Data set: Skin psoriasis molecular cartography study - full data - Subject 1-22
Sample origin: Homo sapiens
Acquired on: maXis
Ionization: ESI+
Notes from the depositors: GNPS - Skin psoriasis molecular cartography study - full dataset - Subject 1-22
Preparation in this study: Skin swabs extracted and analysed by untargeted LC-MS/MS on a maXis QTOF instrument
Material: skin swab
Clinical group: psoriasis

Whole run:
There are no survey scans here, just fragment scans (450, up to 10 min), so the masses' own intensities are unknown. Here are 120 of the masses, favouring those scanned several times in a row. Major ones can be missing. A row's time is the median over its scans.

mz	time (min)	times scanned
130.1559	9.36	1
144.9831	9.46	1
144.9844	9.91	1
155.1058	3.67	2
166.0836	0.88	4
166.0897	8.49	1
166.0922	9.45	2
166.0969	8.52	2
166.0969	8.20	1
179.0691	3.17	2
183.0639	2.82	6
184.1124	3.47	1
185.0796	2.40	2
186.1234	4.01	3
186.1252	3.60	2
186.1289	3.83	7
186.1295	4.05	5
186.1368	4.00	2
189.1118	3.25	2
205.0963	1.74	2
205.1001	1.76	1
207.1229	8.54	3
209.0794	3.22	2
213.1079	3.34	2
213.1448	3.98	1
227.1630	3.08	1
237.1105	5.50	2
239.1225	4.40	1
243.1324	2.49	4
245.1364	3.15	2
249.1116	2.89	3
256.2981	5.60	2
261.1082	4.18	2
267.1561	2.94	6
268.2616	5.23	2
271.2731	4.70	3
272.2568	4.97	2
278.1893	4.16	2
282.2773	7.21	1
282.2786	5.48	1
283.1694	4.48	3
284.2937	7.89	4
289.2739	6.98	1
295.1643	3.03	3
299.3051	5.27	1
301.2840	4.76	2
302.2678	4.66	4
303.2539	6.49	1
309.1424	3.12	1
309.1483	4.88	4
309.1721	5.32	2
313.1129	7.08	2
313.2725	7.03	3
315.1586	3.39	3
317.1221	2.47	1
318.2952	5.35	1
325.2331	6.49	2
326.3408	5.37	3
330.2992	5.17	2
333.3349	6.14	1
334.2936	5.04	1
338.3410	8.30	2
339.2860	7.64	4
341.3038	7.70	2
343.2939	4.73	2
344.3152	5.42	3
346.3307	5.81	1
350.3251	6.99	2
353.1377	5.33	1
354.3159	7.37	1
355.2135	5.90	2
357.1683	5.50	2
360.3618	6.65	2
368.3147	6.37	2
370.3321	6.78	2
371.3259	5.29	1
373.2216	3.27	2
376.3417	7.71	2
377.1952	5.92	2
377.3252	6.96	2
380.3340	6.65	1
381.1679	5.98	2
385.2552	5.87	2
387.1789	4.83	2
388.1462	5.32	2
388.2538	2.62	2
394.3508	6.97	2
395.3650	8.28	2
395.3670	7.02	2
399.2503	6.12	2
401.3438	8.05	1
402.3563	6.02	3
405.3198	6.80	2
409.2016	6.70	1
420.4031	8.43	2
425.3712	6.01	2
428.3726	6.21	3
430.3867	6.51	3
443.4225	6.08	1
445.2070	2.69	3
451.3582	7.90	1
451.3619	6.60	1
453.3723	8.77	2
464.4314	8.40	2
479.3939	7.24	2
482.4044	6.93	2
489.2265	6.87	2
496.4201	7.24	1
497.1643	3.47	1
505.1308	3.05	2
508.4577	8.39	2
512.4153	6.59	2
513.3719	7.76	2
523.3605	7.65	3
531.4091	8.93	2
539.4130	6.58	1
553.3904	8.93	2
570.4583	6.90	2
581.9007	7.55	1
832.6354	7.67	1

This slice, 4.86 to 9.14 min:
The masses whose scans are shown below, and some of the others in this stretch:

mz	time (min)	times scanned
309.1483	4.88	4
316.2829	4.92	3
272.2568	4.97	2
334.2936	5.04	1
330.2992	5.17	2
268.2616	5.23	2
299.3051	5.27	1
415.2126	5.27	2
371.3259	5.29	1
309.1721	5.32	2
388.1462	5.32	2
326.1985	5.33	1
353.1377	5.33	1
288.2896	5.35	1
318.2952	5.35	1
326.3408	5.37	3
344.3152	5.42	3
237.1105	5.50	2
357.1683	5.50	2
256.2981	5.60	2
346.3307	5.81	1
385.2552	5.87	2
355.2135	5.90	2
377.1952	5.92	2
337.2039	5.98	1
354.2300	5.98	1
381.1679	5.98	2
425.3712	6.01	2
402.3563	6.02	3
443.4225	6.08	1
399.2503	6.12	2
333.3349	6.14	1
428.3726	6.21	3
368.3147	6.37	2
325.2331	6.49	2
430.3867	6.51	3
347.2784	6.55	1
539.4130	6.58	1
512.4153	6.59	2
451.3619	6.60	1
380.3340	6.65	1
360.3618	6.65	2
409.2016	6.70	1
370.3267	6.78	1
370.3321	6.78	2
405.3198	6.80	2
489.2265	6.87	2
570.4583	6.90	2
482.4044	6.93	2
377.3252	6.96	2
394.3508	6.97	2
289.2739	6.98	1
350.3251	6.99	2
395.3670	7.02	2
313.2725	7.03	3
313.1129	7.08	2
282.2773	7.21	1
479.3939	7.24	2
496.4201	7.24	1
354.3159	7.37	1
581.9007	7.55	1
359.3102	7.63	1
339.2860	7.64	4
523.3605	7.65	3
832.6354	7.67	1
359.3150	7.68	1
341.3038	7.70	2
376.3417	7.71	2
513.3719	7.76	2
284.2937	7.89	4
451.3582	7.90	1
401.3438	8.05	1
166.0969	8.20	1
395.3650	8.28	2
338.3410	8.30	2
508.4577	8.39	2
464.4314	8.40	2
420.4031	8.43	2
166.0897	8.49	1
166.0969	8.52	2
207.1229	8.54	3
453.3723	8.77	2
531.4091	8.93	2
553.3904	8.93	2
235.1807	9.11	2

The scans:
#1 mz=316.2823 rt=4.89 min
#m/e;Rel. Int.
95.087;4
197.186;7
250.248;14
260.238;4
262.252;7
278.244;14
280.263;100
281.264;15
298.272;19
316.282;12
Ion C18H38NO3+, likely [M+H]+ of C18H37NO3; structure open. Estimated probability 0.71.
Fragment ions:
  316.282 precursor
  298.272 C18H36NO2+
  280.263 C18H34NO+
  262.252 C18H32N+

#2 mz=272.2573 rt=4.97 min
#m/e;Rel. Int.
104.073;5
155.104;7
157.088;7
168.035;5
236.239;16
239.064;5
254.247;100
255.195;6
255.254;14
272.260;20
Ion C16H34NO2+, likely [M+H]+ of C16H33NO2; structure open. A better scan would help confirm this. Estimated probability 0.92.
Fragment ions:
  272.260 precursor
  254.247 C16H32NO+

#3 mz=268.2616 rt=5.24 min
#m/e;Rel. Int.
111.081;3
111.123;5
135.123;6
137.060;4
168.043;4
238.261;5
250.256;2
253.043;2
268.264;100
Composition C17H34NO+; not identified further. A better scan would help confirm this.

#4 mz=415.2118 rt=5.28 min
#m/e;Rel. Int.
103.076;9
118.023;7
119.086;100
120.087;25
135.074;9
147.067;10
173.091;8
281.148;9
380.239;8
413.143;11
Ion C24H31O6+, likely [M+H]+ of C24H30O6; structure open. A better scan would help confirm this. Estimated probability 0.72.
Fragment ions:
  119.086 C9H11+
  103.076 C5H11O2+

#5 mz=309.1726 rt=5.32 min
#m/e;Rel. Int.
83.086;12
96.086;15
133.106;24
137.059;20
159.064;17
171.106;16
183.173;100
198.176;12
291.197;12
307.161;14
Ion C14H29O5S+, likely [M+H]+ of C14H28O5S; structure open.

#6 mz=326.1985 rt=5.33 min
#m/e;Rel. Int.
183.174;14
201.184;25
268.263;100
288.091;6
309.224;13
Comes out with scan 5, and together they fit one molecule, C14H28O5S, as [M+H]+ there and [M+NH4]+ here. That would make the ion C14H32NO5S+.

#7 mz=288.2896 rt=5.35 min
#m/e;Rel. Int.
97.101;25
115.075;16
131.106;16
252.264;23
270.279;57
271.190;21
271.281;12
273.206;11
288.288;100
Composition C17H38NO2+; not identified further. Estimated probability 0.98.
Fragment ions:
  288.288 precursor
  270.279 C17H36NO+
  131.106 C7H15O2+
  115.075 C6H11O2+
  97.101 C7H13+

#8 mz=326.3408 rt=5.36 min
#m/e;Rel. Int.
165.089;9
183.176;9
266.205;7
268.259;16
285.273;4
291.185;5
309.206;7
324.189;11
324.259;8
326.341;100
Best ion formula, uncertain: C21H44NO+. A better scan would help confirm this.

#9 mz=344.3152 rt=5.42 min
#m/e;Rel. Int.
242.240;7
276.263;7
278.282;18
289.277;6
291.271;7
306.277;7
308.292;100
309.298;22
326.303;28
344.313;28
Composition C20H42NO3+; not identified further. A better scan would help confirm this.

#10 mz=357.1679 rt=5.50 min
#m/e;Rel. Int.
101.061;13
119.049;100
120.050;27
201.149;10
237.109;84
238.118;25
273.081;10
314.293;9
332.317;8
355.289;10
Best ion formula, uncertain: C21H25O5+. A better scan would help confirm this.

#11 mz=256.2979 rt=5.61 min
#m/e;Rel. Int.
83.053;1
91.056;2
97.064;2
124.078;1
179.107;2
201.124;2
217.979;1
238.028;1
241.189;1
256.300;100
Best ion formula, uncertain: C17H38N+. A better scan would help confirm this.

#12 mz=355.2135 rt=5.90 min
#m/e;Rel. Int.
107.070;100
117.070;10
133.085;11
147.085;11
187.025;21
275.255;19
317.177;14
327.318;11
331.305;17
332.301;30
Likely 2-(2-dodecoxyethoxy)ethyl hydrogen sulfate, CCCCCCCCCCCCOCCOCCOS(=O)(=O)O or a close isomer (C16H34O6S, [M+H]+). Estimated probability 0.70. Likely class: Organic sulfuric acids and derivatives. A better scan would help confirm this.
Fragment ions:
  147.085 C7H15OS+
  133.085 C6H13O3+
  117.070 C9H9+
  107.070 C4H11O3+

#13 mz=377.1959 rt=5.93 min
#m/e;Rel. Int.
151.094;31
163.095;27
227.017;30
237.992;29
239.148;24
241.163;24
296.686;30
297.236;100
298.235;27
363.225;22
Elutes with scan 12, and together they fit one molecule, C16H34O6S, as [M+H]+ there and [M+Na]+ here. So this ion is probably C16H34NaO6S+.

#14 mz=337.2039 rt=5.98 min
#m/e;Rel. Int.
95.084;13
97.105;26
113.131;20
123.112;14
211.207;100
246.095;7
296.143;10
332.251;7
Ion C16H33O5S+, likely [M+H]+ of C16H32O5S; structure open. Another ion of the same compound would help confirm this. Estimated probability 0.88.
Fragment ions:
  211.207 C14H27O+
  95.084 C7H11+

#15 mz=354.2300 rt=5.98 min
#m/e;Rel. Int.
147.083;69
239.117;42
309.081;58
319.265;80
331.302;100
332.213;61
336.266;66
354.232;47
Best ion formula, uncertain: C16H36NO5S+. Another ion of the same compound would help confirm this.

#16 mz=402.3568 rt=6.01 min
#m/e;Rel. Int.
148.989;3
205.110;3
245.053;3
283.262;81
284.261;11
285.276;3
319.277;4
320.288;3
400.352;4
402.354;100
Best ion formula, uncertain: C23H48NO4+. A better scan would help confirm this. Estimated probability 0.88.
Fragment ions:
  402.354 precursor
  283.262 C18H35O2+

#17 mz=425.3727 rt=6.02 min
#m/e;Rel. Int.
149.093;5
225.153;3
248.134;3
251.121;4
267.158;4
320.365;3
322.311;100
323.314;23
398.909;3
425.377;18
Tentatively CCCCCCCCC=CCCCCCCCC(=O)NCCC[N+](C)(C)CC(=O)[O-] or a related isomer (C25H48N2O3, [M+H]+). A better scan would help confirm this. Estimated probability 0.52.
Fragment ions:
  425.377 precursor
  322.311 C21H40NO+
  149.093 C5H13N2O3+

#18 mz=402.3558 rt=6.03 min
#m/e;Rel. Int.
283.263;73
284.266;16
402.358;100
Tentatively 2-hexadecanoyloxyethyl-bis(2-hydroxyethyl)-methylazanium, CCCCCCCCCCCCCCCC(=O)OCC[N+](C)(CCO)CCO or a related isomer (C23H48NO4, [M]+). Estimated probability 0.70.
Fragment ions:
  402.358 precursor
  283.263 C18H35O2+

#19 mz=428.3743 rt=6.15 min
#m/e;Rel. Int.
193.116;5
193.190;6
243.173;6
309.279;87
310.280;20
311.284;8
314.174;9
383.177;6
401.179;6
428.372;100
Composition C25H50NO4+; not identified further. A better scan would help confirm this. Estimated probability 0.97.
Fragment ions:
  428.372 precursor
  309.279 C20H37O2+
Chance of each structure for C25H50NO4 [M]+:
  CCCCCCCCC=CCCCCCCCC(=O)OCC[N+](C)(CCO)CCO, p=0.10
  CCCCCCCCCCCCCCCC(CC(=O)OCC[N+](C)(C)C)OC(C)=O (in silico), p=0.05
  not listed, p=0.85

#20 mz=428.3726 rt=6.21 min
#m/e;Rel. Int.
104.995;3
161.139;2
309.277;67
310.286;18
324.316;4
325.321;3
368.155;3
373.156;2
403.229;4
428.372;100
Composition C25H50NO4+; not identified further. A better scan would help confirm this. Estimated probability 0.97.
Fragment ions:
  428.372 precursor
  309.277 C20H37O2+

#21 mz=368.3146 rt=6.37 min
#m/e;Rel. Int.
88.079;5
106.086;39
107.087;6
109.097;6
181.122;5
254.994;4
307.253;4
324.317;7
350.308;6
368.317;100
Tentatively the lipid FA 18:2 amide of diethanolamine (C22H41NO3, [M+H]+). Estimated probability 0.51.
Fragment ions:
  368.317 precursor
  181.122 C11H17O2+
  106.086 C4H12NO2+

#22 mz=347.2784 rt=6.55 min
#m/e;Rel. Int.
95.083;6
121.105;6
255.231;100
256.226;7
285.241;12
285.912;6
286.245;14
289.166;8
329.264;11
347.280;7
Tentatively the lipid MG 16:0;O (C19H38O5, [M+H]+). Estimated probability 0.51.
Fragment ions:
  347.280 precursor
  285.241 C17H33O3+
  255.231 C16H31O2+

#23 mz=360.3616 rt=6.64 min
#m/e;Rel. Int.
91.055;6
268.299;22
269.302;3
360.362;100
Cetalkonium, CCCCCCCCCCCCCCCC[N+](C)(C)Cc1ccccc1 or a close isomer (C25H46N, [M]+). Estimated probability 0.97. Likely class: Benzene and substituted derivatives.
Fragment ions:
  360.362 precursor
  268.299 C18H38N+
  91.055 C7H7+

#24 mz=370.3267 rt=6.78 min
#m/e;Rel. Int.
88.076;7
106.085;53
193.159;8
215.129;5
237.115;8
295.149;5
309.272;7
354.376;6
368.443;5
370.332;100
Fragments with one fitting formula: 106.085 C4H12NO2+, 88.076 C4H10NO+.

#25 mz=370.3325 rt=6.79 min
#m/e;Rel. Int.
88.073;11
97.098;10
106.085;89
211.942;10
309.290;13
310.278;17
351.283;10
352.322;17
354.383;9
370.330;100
Composition C22H44NO3+; not identified further. Estimated probability 0.97.
Fragment ions:
  370.330 precursor
  352.322 C22H42NO2+
  106.085 C4H12NO2+

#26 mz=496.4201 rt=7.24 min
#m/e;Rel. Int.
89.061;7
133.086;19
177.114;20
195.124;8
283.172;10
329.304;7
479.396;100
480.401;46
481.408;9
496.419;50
Composition C26H58NO7+; not identified further. Estimated probability 0.97. Likely class: Organooxygen compounds.
Fragment ions:
  496.419 precursor
  479.396 C26H55O7+

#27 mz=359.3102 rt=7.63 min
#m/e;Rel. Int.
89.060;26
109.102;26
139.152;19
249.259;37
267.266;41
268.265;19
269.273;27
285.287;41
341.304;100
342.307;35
Fragments with one fitting formula: 109.102 C8H13+, 89.060 C4H9O2+. Commonly read as 89.060 (polyethylene glycol unit), though other structures fit.

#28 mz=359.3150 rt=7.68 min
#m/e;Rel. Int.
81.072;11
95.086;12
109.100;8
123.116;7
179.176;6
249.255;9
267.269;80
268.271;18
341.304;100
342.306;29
Composition C21H43O4+; not identified further. Estimated probability 1.00. Likely class: Glycerolipids.
Fragment ions:
  341.304 C21H41O3+
  267.269 C18H35O+
  123.116 C9H15+
  109.100 C8H13+
  95.086 C7H11+

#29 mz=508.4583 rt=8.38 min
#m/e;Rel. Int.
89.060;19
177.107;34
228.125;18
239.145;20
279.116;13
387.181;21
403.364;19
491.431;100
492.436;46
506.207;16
Composition C28H62NO6+; not identified further. A better scan would help confirm this.

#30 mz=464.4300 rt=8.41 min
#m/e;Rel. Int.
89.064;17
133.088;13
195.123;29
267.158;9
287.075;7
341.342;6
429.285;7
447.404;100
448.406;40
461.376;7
Ion C26H58NO5+, likely [M+NH4]+ of C26H54O5; structure open. A better scan would help confirm this. Estimated probability 0.71.
Fragment ions:
  447.404 C26H55O5+
  195.123 C8H19O5+
Chance of each structure for C26H54O5 [M+NH4]+:
  2-[2-[2-(2-octadecoxyethoxy)ethoxy]ethoxy]ethanol, CCCCCCCCCCCCCCCCCCOCCOCCOCCOCCO, p=0.31
  not listed, p=0.69

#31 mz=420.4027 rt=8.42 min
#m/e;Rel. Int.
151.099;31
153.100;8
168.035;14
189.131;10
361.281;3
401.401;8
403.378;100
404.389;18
Best ion formula, uncertain: C24H54NO4+. A better scan would help confirm this. Estimated probability 0.80.
Fragment ions:
  403.378 C24H51O4+
Chance of each structure for C24H50O4 [M+NH4]+:
  2-[2-(2-octadecoxyethoxy)ethoxy]ethanol, CCCCCCCCCCCCCCCCCCOCCOCCOCCO, p=0.27
  not listed, p=0.73

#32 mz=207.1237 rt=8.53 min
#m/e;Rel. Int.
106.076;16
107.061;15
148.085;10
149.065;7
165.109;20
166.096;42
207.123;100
Composition C10H15N4O+; not identified further. A better scan would help confirm this.

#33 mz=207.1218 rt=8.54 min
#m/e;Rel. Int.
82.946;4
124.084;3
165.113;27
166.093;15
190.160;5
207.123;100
Best ion formula, uncertain: C8H16N4NaO+. Another ion of the same compound would help confirm this. Estimated probability 0.85.
Fragment ions:
  207.123 precursor
  165.113 C8H13N4+
  124.084 C4H11N3Na+

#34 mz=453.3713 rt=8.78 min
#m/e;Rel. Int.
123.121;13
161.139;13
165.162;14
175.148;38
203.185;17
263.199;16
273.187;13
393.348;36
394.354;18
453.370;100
Best ion formula, uncertain: C31H49O2+.

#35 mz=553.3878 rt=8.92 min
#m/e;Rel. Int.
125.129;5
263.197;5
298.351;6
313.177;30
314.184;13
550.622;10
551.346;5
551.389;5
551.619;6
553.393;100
Composition C30H58NaO5S+; not identified further. Another ion of the same compound would help confirm this.

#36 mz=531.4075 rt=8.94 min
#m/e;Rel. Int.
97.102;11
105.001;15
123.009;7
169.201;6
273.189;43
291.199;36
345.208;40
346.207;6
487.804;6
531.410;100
C30H58O5S, [M+H]+: CCCCCCCCCCCCOC(=O)CCSCCC(=O)OCCCCCCC(O)CCCCC or an isomer (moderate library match). Chain isomers are possible. Class: Carboxylic acids and derivatives.
Fragment ions:
  531.410 precursor
  345.208 C18H33O4S+
  291.199 C15H31O3S+
  273.189 C15H29O2S+
  105.001 C3H5O2S+
  97.102 C7H13+

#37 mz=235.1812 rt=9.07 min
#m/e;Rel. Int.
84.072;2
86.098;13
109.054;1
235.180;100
Composition C14H23N2O+; not identified further. A better scan would help confirm this.

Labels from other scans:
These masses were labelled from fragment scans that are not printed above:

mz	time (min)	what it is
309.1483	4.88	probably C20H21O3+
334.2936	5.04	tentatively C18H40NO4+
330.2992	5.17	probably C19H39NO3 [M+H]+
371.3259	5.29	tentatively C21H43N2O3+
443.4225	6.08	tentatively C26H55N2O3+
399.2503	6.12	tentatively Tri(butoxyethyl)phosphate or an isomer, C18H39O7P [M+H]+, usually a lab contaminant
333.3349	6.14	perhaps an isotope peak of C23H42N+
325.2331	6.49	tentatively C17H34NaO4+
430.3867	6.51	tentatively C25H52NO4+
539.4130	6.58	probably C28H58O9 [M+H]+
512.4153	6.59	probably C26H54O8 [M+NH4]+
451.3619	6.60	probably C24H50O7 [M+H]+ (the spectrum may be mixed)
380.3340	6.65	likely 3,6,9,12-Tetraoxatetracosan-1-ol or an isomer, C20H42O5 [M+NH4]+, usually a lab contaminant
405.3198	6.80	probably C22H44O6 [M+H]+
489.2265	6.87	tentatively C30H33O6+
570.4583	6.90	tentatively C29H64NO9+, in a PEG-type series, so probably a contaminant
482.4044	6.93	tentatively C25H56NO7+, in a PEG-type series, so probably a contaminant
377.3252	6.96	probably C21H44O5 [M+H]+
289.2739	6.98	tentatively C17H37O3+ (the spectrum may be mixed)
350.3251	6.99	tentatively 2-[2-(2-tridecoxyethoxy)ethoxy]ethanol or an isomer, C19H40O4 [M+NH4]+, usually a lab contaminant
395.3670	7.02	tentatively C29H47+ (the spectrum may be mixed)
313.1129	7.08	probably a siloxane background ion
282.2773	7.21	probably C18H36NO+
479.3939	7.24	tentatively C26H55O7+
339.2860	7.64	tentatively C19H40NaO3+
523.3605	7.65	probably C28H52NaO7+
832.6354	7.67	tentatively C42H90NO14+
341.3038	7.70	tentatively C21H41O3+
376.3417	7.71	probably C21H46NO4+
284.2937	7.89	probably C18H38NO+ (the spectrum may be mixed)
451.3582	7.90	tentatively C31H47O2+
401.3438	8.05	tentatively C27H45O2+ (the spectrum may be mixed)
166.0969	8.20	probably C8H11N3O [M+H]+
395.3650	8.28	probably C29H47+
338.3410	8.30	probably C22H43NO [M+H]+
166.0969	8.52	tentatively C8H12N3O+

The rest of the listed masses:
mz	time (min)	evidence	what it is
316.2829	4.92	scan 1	probably C18H37NO3 [M+H]+
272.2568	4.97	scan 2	probably C16H33NO2 [M+H]+
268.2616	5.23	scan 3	probably C17H34NO+
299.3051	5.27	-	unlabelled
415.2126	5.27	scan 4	probably C24H30O6 [M+H]+
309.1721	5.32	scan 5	probably C14H28O5S [M+H]+
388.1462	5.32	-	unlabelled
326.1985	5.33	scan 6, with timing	probably [M+NH4]+ of the molecule that gives 309.1721 (C14H28O5S)
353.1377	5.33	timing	probably [M+2Na-H]+ of the molecule that gives 309.1721 (C14H28O5S)
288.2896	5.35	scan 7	C17H38NO2+
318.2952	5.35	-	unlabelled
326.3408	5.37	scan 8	tentatively C21H44NO+
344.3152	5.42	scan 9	probably C20H42NO3+
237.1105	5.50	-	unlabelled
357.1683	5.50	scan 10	tentatively C21H25O5+
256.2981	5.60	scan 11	tentatively C17H38N+
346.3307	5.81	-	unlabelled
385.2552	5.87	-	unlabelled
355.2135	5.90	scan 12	likely 2-(2-dodecoxyethoxy)ethyl hydrogen sulfate or an isomer, C16H34O6S [M+H]+, usually a lab contaminant
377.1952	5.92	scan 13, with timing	probably [M+Na]+ of the molecule that gives 355.2135 (likely 2-(2-dodecoxyethoxy)ethyl hydrogen sulfate or an isomer), usually a lab contaminant
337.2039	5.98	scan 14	probably C16H32O5S [M+H]+
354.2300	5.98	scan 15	tentatively C16H36NO5S+
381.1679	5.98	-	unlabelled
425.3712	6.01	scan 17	tentatively CCCCCCCCC=CCCCCCCCC(=O)NCCC[N+](C)(C)CC(=O)[O-] or an isomer, C25H48N2O3 [M+H]+, usually a lab contaminant
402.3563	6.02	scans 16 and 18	tentatively 2-hexadecanoyloxyethyl-bis(2-hydroxyethyl)-methylazanium or an isomer, C23H48NO4 [M]+, usually a lab contaminant
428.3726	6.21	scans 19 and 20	probably C25H50NO4+
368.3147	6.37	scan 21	tentatively FA 18:2 amide of diethanolamine, C22H41NO3 [M+H]+, usually a lab contaminant
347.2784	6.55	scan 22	tentatively MG 16:0;O, C19H38O5 [M+H]+
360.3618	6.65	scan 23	Cetalkonium or an isomer, C25H46N [M]+, usually a lab contaminant
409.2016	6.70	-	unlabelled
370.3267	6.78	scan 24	unlabelled
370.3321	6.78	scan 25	C22H44NO3+
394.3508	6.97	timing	probably [M+NH4]+ of the molecule that gives 377.3252 (C21H44O5)
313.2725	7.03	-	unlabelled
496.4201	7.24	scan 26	C26H58NO7+
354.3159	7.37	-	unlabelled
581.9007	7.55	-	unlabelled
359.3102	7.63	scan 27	unlabelled
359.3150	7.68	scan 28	C21H43O4+
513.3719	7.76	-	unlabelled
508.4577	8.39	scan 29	probably C28H62NO6+
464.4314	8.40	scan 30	probably C26H54O5 [M+NH4]+
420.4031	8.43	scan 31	tentatively C24H54NO4+
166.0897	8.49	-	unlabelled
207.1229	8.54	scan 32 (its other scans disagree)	probably C10H15N4O+
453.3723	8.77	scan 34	tentatively C31H49O2+
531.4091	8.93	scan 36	tentatively CCCCCCCCCCCCOC(=O)CCSCCC(=O)OCCCCCCC(O)CCCCC or an isomer, C30H58O5S [M+H]+, usually a lab contaminant
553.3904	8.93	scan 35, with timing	probably [M+Na]+ of the molecule that gives 531.4091 (tentatively CCCCCCCCCCCCOC(=O)CCSCCC(=O)OCCCCCCC(O)CCCCC or an isomer), usually a lab contaminant
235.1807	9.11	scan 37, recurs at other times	probably C14H23N2O+ (perhaps background, or a peak's tail)

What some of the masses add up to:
- At 5.32 min, 3 masses probably come from one molecule, C14H28O5S: 309.1721 [M+H]+, 326.1985 [M+NH4]+ and 353.1377 [M+2Na-H]+.
- At 5.90 min, 2 masses probably come from one molecule, likely 2-(2-dodecoxyethoxy)ethyl hydrogen sulfate or an isomer (C16H34O6S), usually a lab contaminant: 355.2135 [M+H]+ and 377.1952 [M+Na]+.
- At 6.96 min, 2 masses probably come from one molecule, C21H44O5: 377.3252 [M+H]+ and 394.3508 [M+NH4]+.
- At 8.93 min, 2 masses probably come from one molecule, tentatively CCCCCCCCCCCCOC(=O)CCSCCC(=O)OCCCCCCC(O)CCCCC or an isomer (C30H58O5S), usually a lab contaminant: 531.4091 [M+H]+ and 553.3904 [M+Na]+.